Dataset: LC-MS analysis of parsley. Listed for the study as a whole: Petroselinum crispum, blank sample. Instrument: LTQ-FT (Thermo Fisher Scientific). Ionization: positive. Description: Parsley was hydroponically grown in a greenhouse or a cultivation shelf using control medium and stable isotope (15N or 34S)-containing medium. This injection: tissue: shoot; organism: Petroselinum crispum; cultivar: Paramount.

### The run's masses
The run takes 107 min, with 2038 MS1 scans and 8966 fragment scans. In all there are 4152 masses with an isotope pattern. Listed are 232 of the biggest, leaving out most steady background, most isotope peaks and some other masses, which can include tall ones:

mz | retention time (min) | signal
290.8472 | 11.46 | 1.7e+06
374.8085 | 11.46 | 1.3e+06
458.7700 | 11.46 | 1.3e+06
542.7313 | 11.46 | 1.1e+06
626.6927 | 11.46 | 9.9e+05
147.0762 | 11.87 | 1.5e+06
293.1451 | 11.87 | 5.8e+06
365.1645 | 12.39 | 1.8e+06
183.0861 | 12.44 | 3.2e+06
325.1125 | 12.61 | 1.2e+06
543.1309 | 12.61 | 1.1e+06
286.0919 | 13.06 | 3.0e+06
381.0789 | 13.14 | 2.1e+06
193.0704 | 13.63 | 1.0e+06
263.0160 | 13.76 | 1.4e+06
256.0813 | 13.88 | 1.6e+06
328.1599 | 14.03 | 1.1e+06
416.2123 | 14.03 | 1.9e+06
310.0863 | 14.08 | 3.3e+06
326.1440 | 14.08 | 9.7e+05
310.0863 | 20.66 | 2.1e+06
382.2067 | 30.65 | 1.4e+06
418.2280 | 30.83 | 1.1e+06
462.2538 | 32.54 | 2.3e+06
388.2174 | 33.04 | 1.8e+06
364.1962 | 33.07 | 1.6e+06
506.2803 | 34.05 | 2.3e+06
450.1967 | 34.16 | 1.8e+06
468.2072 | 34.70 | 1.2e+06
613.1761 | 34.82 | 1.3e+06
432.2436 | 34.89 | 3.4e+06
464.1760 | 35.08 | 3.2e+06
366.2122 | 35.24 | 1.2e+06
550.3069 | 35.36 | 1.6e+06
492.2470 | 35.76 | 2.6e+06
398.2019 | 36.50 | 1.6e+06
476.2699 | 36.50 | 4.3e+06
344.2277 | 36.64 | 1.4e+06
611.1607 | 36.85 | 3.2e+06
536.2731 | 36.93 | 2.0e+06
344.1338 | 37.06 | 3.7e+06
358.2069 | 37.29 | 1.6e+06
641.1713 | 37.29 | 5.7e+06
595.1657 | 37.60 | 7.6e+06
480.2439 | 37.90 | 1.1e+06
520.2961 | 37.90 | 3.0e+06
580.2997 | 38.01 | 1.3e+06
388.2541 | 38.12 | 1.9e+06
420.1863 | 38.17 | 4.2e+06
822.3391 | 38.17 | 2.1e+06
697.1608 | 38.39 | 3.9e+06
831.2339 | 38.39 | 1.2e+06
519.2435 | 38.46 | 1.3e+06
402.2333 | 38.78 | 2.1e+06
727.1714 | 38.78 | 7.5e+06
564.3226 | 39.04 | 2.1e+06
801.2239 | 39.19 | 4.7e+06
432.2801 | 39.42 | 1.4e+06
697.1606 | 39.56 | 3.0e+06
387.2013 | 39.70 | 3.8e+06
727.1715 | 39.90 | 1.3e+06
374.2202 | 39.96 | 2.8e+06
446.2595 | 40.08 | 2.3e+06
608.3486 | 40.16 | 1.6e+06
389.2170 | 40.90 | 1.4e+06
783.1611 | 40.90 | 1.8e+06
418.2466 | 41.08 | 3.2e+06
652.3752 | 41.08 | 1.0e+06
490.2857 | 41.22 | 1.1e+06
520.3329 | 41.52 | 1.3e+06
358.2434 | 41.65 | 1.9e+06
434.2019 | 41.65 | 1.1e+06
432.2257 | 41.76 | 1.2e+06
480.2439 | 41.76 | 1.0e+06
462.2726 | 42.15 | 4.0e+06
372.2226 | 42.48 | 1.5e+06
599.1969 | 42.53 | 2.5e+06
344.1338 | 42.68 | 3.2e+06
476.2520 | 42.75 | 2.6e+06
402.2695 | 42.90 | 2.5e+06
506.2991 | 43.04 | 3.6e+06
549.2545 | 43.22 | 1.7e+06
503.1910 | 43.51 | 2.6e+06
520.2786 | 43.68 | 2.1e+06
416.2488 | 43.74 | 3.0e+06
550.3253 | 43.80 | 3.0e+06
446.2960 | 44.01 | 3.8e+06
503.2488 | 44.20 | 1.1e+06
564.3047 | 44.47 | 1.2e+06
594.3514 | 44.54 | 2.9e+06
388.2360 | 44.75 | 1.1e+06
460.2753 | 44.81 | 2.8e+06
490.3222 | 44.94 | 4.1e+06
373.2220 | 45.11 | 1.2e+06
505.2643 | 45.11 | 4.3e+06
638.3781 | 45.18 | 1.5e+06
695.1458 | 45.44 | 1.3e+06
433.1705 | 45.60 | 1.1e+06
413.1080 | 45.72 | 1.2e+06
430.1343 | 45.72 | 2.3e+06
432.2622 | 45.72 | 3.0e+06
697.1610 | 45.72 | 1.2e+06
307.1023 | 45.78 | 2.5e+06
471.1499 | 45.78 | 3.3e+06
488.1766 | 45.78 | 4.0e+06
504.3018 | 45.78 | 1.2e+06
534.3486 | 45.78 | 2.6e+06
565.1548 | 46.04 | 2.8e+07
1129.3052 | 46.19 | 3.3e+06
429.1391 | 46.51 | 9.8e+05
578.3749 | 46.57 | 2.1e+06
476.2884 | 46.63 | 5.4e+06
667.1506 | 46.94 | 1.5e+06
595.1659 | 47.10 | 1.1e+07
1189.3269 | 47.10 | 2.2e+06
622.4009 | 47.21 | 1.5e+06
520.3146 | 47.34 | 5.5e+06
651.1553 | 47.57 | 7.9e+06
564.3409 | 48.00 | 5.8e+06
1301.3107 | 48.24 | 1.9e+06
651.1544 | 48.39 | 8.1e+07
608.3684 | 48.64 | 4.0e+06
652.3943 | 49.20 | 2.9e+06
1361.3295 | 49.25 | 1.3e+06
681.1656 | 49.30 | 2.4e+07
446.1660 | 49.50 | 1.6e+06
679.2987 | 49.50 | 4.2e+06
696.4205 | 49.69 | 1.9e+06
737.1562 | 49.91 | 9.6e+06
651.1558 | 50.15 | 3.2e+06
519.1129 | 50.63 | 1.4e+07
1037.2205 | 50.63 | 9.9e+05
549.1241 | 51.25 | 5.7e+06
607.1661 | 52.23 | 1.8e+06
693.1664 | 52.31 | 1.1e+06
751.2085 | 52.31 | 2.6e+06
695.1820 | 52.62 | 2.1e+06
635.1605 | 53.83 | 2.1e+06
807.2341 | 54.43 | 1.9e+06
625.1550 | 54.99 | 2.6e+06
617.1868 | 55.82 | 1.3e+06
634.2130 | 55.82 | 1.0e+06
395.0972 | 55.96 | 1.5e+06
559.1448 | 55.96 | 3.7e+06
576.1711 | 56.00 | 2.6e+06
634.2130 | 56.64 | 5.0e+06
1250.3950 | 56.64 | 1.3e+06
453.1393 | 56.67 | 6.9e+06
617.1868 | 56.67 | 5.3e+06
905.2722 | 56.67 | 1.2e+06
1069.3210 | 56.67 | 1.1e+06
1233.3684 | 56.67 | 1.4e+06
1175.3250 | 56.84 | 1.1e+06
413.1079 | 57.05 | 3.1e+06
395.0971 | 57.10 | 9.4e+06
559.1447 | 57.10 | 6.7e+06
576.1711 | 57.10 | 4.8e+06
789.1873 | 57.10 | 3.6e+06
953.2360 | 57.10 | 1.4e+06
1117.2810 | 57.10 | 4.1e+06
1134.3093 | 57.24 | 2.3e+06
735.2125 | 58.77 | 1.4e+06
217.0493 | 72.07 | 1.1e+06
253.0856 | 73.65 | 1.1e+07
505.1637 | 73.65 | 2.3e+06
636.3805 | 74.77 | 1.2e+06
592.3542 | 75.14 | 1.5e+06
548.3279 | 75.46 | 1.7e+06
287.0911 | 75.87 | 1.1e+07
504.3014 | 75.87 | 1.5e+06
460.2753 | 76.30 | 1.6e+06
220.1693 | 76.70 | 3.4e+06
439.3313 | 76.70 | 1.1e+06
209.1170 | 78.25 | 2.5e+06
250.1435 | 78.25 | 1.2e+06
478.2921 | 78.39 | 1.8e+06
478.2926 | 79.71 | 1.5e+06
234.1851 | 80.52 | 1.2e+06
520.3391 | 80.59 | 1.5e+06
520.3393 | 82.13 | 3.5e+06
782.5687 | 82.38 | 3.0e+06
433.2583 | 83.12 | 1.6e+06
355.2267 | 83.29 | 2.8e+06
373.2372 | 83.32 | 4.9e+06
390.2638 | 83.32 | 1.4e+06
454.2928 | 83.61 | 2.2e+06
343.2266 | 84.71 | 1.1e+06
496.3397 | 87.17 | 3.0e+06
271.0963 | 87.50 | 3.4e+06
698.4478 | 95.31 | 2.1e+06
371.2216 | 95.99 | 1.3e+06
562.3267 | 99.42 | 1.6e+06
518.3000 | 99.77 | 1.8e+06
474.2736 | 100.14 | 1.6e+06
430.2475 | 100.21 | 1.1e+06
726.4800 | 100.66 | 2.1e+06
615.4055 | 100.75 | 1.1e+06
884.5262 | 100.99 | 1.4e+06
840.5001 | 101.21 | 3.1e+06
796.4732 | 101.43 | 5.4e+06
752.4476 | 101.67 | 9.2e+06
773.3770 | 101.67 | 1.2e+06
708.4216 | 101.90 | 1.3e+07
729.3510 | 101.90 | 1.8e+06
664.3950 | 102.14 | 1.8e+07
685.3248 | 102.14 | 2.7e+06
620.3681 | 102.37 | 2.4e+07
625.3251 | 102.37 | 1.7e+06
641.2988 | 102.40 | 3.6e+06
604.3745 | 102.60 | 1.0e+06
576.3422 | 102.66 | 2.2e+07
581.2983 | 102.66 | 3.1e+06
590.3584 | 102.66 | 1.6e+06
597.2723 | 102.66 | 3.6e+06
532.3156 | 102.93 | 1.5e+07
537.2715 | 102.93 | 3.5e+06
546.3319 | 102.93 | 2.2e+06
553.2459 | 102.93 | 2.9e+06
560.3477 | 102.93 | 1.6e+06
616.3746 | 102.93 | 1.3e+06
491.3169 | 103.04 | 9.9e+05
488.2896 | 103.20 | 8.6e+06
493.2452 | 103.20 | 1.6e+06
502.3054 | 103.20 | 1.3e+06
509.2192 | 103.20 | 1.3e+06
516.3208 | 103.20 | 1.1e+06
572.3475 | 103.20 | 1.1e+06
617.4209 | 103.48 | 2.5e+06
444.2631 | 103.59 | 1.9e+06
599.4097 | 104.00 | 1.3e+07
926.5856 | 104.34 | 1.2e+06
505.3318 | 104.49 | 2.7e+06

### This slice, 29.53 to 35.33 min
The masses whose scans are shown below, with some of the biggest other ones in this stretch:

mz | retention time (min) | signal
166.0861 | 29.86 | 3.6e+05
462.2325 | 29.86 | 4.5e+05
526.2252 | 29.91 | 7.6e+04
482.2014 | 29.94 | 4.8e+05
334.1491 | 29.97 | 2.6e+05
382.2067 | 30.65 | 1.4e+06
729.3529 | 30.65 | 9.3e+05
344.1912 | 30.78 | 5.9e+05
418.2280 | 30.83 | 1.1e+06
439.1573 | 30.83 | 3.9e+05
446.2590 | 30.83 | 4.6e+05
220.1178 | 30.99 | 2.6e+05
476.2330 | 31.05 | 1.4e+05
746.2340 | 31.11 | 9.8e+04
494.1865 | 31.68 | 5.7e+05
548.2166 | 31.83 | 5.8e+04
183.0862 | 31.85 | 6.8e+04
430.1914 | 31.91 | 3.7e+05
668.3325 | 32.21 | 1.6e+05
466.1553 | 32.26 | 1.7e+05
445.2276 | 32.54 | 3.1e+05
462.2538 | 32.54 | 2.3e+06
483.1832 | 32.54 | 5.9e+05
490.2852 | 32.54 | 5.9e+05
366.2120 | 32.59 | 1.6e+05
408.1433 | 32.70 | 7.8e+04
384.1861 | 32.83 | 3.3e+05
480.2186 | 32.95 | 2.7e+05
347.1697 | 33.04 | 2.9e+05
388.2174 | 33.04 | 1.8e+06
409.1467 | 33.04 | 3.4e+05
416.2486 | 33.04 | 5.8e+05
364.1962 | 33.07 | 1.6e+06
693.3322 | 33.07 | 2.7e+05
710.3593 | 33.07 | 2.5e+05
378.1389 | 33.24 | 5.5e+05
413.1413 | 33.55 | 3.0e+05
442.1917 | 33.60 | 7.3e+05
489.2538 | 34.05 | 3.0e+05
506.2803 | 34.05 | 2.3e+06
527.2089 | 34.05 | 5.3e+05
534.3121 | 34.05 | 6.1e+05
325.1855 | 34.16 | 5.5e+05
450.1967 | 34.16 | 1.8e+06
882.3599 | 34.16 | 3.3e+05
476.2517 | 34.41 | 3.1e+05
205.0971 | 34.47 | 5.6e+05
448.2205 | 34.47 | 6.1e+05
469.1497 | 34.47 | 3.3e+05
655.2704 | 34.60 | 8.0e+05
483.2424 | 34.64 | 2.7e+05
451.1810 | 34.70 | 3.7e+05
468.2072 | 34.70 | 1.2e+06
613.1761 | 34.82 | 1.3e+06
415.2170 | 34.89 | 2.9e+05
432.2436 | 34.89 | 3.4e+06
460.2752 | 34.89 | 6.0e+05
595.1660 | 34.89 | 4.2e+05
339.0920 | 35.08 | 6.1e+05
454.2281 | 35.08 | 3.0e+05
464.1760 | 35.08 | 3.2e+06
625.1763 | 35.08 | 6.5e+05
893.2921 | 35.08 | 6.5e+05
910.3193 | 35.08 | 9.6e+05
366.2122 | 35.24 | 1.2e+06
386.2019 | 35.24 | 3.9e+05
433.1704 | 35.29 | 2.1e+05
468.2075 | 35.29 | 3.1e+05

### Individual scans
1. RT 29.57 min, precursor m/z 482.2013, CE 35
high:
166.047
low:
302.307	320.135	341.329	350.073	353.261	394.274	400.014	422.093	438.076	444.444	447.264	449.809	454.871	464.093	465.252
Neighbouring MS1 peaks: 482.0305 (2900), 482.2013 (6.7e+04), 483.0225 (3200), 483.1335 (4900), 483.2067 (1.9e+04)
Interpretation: Candidate ion formulas, none certain: C23H32NO10+ 0.17.

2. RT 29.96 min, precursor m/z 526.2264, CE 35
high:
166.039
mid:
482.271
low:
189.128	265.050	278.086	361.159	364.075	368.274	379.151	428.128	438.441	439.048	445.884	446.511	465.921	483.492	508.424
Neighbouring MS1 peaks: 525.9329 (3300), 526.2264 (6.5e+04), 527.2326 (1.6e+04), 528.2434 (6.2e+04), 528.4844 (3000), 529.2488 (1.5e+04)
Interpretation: Candidate ion formulas, none certain: C18H41NO14P+ 0.16.

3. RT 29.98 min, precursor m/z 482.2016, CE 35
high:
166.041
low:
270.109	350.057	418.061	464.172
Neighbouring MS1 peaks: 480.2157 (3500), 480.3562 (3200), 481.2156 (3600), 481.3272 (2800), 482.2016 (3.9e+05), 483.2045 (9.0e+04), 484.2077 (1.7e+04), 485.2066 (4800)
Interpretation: Candidate ion formulas, none certain: C23H32NO10+ 0.59.

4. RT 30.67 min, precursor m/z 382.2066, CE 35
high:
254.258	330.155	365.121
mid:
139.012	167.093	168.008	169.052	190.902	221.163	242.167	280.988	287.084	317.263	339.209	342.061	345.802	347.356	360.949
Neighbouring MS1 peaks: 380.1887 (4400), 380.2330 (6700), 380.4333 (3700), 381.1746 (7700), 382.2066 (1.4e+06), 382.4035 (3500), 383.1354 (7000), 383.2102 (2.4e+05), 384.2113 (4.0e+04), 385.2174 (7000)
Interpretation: No annotation.

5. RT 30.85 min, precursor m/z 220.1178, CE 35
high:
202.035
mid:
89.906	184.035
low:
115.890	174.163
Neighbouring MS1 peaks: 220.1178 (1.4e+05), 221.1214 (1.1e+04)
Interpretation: Ion formula probably C9H18NO5+. Some main peaks are unassigned, so the spectrum may be mixed.

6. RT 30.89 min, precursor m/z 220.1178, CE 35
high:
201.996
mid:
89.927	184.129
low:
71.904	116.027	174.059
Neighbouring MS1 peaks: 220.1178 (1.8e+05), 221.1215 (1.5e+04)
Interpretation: Ion formula probably C9H18NO5+. Some main peaks are unassigned, so the spectrum may be mixed.

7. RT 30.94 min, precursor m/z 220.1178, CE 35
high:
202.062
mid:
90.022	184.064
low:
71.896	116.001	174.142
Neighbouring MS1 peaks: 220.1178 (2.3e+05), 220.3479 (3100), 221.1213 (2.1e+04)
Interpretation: Ion formula probably C9H18NO5+. Some main peaks are unassigned, so the spectrum may be mixed.

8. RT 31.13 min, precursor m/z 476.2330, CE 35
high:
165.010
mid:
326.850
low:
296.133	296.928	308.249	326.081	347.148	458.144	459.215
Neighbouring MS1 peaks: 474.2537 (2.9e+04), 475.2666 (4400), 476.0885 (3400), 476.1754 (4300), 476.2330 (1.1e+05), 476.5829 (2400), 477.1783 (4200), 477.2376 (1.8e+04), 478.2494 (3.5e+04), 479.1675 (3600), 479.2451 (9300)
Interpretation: Candidate ion formulas, none certain: C22H40NO6P2+ 0.09.

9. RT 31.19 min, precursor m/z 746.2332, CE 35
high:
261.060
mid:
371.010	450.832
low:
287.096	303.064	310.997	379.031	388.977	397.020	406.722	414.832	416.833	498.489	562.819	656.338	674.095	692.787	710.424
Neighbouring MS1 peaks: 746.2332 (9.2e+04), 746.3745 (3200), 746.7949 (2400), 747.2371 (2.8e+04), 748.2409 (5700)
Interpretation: Candidate ion formulas, none certain: C28H44NO22+ 0.37.

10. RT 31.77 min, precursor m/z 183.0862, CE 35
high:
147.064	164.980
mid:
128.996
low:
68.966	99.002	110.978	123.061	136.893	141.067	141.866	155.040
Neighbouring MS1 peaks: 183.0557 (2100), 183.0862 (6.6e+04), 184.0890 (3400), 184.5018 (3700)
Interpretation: Ion formula probably C6H15O6+. Some main peaks are unassigned, so the spectrum may be mixed.

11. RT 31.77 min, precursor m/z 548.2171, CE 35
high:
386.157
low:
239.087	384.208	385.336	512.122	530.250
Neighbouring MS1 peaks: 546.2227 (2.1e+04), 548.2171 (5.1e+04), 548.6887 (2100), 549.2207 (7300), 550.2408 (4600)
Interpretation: Candidate ion formulas, none certain: C24H40NO9P2+ 0.29.

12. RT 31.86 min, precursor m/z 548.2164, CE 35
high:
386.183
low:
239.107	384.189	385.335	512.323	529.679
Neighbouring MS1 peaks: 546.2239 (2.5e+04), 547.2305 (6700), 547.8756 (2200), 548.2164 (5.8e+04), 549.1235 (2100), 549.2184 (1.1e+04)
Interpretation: Candidate ion formulas, none certain: C31H31N3NaO5+ 0.17.

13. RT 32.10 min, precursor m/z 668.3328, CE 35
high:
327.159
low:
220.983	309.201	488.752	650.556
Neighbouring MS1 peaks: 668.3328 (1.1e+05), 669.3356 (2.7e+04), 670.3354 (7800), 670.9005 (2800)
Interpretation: Candidate ion formulas, none certain: C39H46N3O7+ 0.10.

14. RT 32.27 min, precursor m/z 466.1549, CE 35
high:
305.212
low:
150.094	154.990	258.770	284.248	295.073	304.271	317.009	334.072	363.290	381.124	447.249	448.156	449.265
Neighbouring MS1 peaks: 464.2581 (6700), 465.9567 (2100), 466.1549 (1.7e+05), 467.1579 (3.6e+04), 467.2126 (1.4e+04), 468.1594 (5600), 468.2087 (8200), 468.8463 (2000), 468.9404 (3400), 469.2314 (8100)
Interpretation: Candidate ion formulas, none certain: C22H30NO6P2+ 0.16.

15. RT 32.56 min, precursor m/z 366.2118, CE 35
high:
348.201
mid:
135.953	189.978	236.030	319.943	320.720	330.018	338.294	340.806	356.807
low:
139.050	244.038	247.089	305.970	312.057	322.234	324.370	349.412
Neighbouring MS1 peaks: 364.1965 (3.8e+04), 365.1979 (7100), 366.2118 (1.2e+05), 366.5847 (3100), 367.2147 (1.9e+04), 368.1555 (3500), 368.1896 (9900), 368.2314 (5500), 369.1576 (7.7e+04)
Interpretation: Neutral losses: H2O to 348.201. Candidate ion formulas, none certain: C16H32NO8+ 0.59. Top candidate: [M+H]+ of C16H31NO8.

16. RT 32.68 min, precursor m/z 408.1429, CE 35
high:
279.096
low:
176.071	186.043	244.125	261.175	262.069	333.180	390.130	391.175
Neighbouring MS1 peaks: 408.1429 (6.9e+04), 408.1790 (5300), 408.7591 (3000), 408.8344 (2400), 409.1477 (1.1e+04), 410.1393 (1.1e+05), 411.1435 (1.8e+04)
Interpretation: Tentatively gamma-Glutamyl-gamma-glutamyl-methionine, CSCCC(NC(=O)CCC(NC(=O)CCC(N)C(=O)O)C(=O)O)C(=O)O (C15H25N3O8S, [M+H]+).
Ranked candidates for C15H25N3O8S [M+H]+: gamma-Glutamyl-gamma-glutamyl-methionine, CSCCC(NC(=O)CCC(NC(=O)CCC(N)C(=O)O)C(=O)O)C(=O)O 0.53 | none of these 0.47
Peak formulas, by exact mass: 176.071 = C10H10NO2+

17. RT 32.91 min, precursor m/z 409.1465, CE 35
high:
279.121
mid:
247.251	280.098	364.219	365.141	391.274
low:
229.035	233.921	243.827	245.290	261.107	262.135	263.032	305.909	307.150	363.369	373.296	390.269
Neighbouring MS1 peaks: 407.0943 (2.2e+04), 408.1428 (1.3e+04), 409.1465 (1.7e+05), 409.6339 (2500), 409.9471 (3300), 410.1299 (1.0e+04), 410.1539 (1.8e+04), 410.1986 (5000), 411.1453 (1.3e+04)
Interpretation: Unknown.

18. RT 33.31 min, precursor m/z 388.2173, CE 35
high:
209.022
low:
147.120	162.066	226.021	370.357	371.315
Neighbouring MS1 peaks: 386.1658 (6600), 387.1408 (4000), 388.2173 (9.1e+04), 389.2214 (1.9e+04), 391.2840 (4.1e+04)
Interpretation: Candidate ion formulas, none certain: C18H35N3O2PS+ 0.25.

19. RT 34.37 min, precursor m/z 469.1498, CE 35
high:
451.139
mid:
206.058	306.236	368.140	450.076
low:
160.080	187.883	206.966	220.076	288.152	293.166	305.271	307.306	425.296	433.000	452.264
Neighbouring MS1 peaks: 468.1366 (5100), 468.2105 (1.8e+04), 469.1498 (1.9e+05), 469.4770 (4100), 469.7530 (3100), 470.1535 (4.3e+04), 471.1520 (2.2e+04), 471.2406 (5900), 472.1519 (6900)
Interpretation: Neutral losses: H2O to 451.139. Candidate ion formulas, none certain: C26H21N4O5+ 0.25.

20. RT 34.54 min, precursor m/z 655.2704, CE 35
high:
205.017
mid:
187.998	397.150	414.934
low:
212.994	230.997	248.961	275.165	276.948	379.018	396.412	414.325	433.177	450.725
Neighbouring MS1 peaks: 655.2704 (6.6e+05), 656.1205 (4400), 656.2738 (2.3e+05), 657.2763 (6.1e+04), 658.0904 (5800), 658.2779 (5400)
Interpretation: Candidate ion formulas, none certain: C31H47N2O9S2+ 0.13.

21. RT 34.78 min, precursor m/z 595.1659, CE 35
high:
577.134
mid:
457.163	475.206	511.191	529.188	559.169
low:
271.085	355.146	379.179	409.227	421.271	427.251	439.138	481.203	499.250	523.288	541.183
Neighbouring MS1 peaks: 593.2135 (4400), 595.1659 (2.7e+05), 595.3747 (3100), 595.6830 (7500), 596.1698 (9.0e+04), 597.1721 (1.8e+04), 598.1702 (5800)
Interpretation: The ion is C27H31O15+. A better scan would help confirm this. Some main peaks are unassigned, so the spectrum may be mixed.

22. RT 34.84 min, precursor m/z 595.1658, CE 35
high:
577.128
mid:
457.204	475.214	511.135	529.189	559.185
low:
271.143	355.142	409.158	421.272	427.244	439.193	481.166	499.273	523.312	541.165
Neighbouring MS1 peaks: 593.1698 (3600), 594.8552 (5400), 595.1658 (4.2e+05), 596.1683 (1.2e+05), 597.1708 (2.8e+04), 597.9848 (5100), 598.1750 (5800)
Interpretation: The ion is C27H31O15+. A better scan would help confirm this. Some main peaks are unassigned, so the spectrum may be mixed.

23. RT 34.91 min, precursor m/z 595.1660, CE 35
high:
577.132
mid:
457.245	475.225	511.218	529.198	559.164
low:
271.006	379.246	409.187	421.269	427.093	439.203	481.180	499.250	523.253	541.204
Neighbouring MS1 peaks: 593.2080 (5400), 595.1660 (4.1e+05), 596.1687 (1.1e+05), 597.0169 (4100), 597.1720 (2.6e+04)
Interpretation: The ion is C27H31O15+. A better scan would help confirm this. Some main peaks are unassigned, so the spectrum may be mixed.

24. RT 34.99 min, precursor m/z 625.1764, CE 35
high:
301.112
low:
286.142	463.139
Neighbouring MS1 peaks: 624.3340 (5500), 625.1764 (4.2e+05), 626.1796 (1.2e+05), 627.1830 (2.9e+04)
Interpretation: Ion formula probably C28H33O16+.
Peak formulas, by exact mass: 301.112 = C10H21O10+

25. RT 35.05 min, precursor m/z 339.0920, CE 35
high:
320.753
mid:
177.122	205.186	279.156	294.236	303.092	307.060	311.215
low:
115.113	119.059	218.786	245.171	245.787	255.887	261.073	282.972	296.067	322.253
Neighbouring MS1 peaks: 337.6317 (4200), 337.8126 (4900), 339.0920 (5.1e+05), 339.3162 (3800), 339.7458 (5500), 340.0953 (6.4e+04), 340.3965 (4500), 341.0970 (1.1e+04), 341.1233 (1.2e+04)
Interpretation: Ion formula probably C12H19O11+. A better scan would help confirm this. Some main peaks are unassigned, so the spectrum may be mixed.

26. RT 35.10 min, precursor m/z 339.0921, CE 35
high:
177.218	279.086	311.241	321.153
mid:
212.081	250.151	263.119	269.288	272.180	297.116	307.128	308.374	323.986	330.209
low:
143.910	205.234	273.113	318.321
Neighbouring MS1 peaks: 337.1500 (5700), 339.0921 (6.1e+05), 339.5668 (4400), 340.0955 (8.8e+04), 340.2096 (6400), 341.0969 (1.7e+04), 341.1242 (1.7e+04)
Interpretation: Ion formula probably C12H19O11+. A better scan would help confirm this. Some main peaks are unassigned, so the spectrum may be mixed.

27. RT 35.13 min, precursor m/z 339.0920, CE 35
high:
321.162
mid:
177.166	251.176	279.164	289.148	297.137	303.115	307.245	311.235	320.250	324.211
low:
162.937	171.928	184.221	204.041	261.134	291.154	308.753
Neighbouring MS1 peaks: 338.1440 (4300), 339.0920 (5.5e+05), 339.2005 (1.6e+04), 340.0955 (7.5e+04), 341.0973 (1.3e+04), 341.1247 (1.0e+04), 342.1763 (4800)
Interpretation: Ion formula probably C12H19O11+. A better scan would help confirm this. Some main peaks are unassigned, so the spectrum may be mixed.

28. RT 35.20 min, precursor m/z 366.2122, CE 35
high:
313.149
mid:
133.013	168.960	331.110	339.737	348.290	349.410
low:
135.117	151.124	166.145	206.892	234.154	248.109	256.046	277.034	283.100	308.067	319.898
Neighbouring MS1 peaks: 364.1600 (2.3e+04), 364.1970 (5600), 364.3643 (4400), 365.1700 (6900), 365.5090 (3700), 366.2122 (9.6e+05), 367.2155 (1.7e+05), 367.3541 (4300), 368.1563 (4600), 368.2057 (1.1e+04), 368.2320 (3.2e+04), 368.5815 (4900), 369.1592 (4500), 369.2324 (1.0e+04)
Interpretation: Unknown.

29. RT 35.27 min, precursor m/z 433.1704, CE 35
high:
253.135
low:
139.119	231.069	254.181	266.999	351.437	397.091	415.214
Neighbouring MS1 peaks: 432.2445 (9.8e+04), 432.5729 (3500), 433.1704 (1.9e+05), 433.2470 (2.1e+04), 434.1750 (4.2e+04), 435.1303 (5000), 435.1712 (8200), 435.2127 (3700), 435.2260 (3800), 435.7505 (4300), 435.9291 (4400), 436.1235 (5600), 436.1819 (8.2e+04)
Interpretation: Candidate ion formulas, none certain: C23H30ClN2O2S+ 0.27.

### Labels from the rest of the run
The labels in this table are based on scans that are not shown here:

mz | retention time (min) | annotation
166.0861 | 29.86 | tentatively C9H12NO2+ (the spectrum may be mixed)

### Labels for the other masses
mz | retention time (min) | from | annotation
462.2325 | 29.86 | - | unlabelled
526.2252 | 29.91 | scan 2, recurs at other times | unlabelled (perhaps background, or a peak's tail)
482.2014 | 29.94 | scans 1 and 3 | unlabelled
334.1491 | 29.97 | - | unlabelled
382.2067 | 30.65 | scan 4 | unlabelled
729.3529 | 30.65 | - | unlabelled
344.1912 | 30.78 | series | likely a PEG-type polymer or detergent, one of a series 44.026 Da apart in neutral mass
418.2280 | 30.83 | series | likely a PEG-type polymer or detergent, one of a series 44.026 Da apart in neutral mass
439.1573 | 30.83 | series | likely a PEG-type polymer or detergent, one of a series 44.026 Da apart in neutral mass
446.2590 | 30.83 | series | likely a PEG-type polymer or detergent, one of a series 44.026 Da apart in neutral mass
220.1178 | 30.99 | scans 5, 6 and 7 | tentatively C9H18NO5+ (the spectrum may be mixed)
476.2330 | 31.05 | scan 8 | unlabelled
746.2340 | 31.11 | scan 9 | unlabelled
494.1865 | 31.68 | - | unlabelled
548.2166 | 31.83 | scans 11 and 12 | unlabelled
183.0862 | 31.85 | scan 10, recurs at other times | tentatively C6H15O6+ (the spectrum may be mixed) (perhaps background, or a peak's tail)
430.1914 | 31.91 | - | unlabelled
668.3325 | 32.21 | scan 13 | unlabelled
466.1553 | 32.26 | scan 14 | unlabelled
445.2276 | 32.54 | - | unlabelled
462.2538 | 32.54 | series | likely a PEG-type polymer or detergent, one of a series 44.026 Da apart in neutral mass
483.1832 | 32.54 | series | likely a PEG-type polymer or detergent, one of a series 44.026 Da apart in neutral mass
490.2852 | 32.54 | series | likely a PEG-type polymer or detergent, one of a series 44.026 Da apart in neutral mass
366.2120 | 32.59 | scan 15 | unlabelled
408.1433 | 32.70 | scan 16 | tentatively gamma-Glutamyl-gamma-glutamyl-methionine, C15H25N3O8S [M+H]+
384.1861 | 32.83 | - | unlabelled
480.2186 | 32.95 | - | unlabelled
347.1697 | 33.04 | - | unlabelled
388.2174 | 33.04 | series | likely a PEG-type polymer or detergent, one of a series 44.026 Da apart in neutral mass
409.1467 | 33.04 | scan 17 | unlabelled
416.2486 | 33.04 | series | likely a PEG-type polymer or detergent, one of a series 44.026 Da apart in neutral mass
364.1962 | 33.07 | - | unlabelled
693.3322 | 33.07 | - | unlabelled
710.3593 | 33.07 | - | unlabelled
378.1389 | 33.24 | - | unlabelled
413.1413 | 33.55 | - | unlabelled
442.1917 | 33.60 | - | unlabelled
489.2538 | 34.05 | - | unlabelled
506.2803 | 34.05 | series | likely a PEG-type polymer or detergent, one of a series 44.026 Da apart in neutral mass
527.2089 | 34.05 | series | likely a PEG-type polymer or detergent, one of a series 44.026 Da apart in neutral mass
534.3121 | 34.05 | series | likely a PEG-type polymer or detergent, one of a series 44.026 Da apart in neutral mass
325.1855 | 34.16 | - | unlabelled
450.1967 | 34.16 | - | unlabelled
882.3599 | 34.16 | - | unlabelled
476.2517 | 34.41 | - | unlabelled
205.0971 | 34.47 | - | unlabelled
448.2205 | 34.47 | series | likely a PEG-type polymer or detergent, one of a series 44.026 Da apart in neutral mass
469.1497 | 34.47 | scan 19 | unlabelled
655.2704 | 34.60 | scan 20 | unlabelled
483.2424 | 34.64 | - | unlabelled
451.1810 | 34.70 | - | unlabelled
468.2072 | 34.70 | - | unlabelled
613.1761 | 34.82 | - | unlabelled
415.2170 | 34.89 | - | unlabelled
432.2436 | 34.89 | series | likely a PEG-type polymer or detergent, one of a series 44.026 Da apart in neutral mass
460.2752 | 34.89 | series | likely a PEG-type polymer or detergent, one of a series 44.026 Da apart in neutral mass
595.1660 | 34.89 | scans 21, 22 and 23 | probably C27H31O15+ (the spectrum may be mixed)
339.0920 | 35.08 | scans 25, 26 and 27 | tentatively C12H19O11+ (the spectrum may be mixed)
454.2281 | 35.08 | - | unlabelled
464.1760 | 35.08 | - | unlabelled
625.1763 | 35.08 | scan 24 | tentatively C28H33O16+
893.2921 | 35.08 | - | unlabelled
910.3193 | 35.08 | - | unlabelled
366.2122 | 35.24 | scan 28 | unlabelled
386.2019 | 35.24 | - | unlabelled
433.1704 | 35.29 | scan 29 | unlabelled
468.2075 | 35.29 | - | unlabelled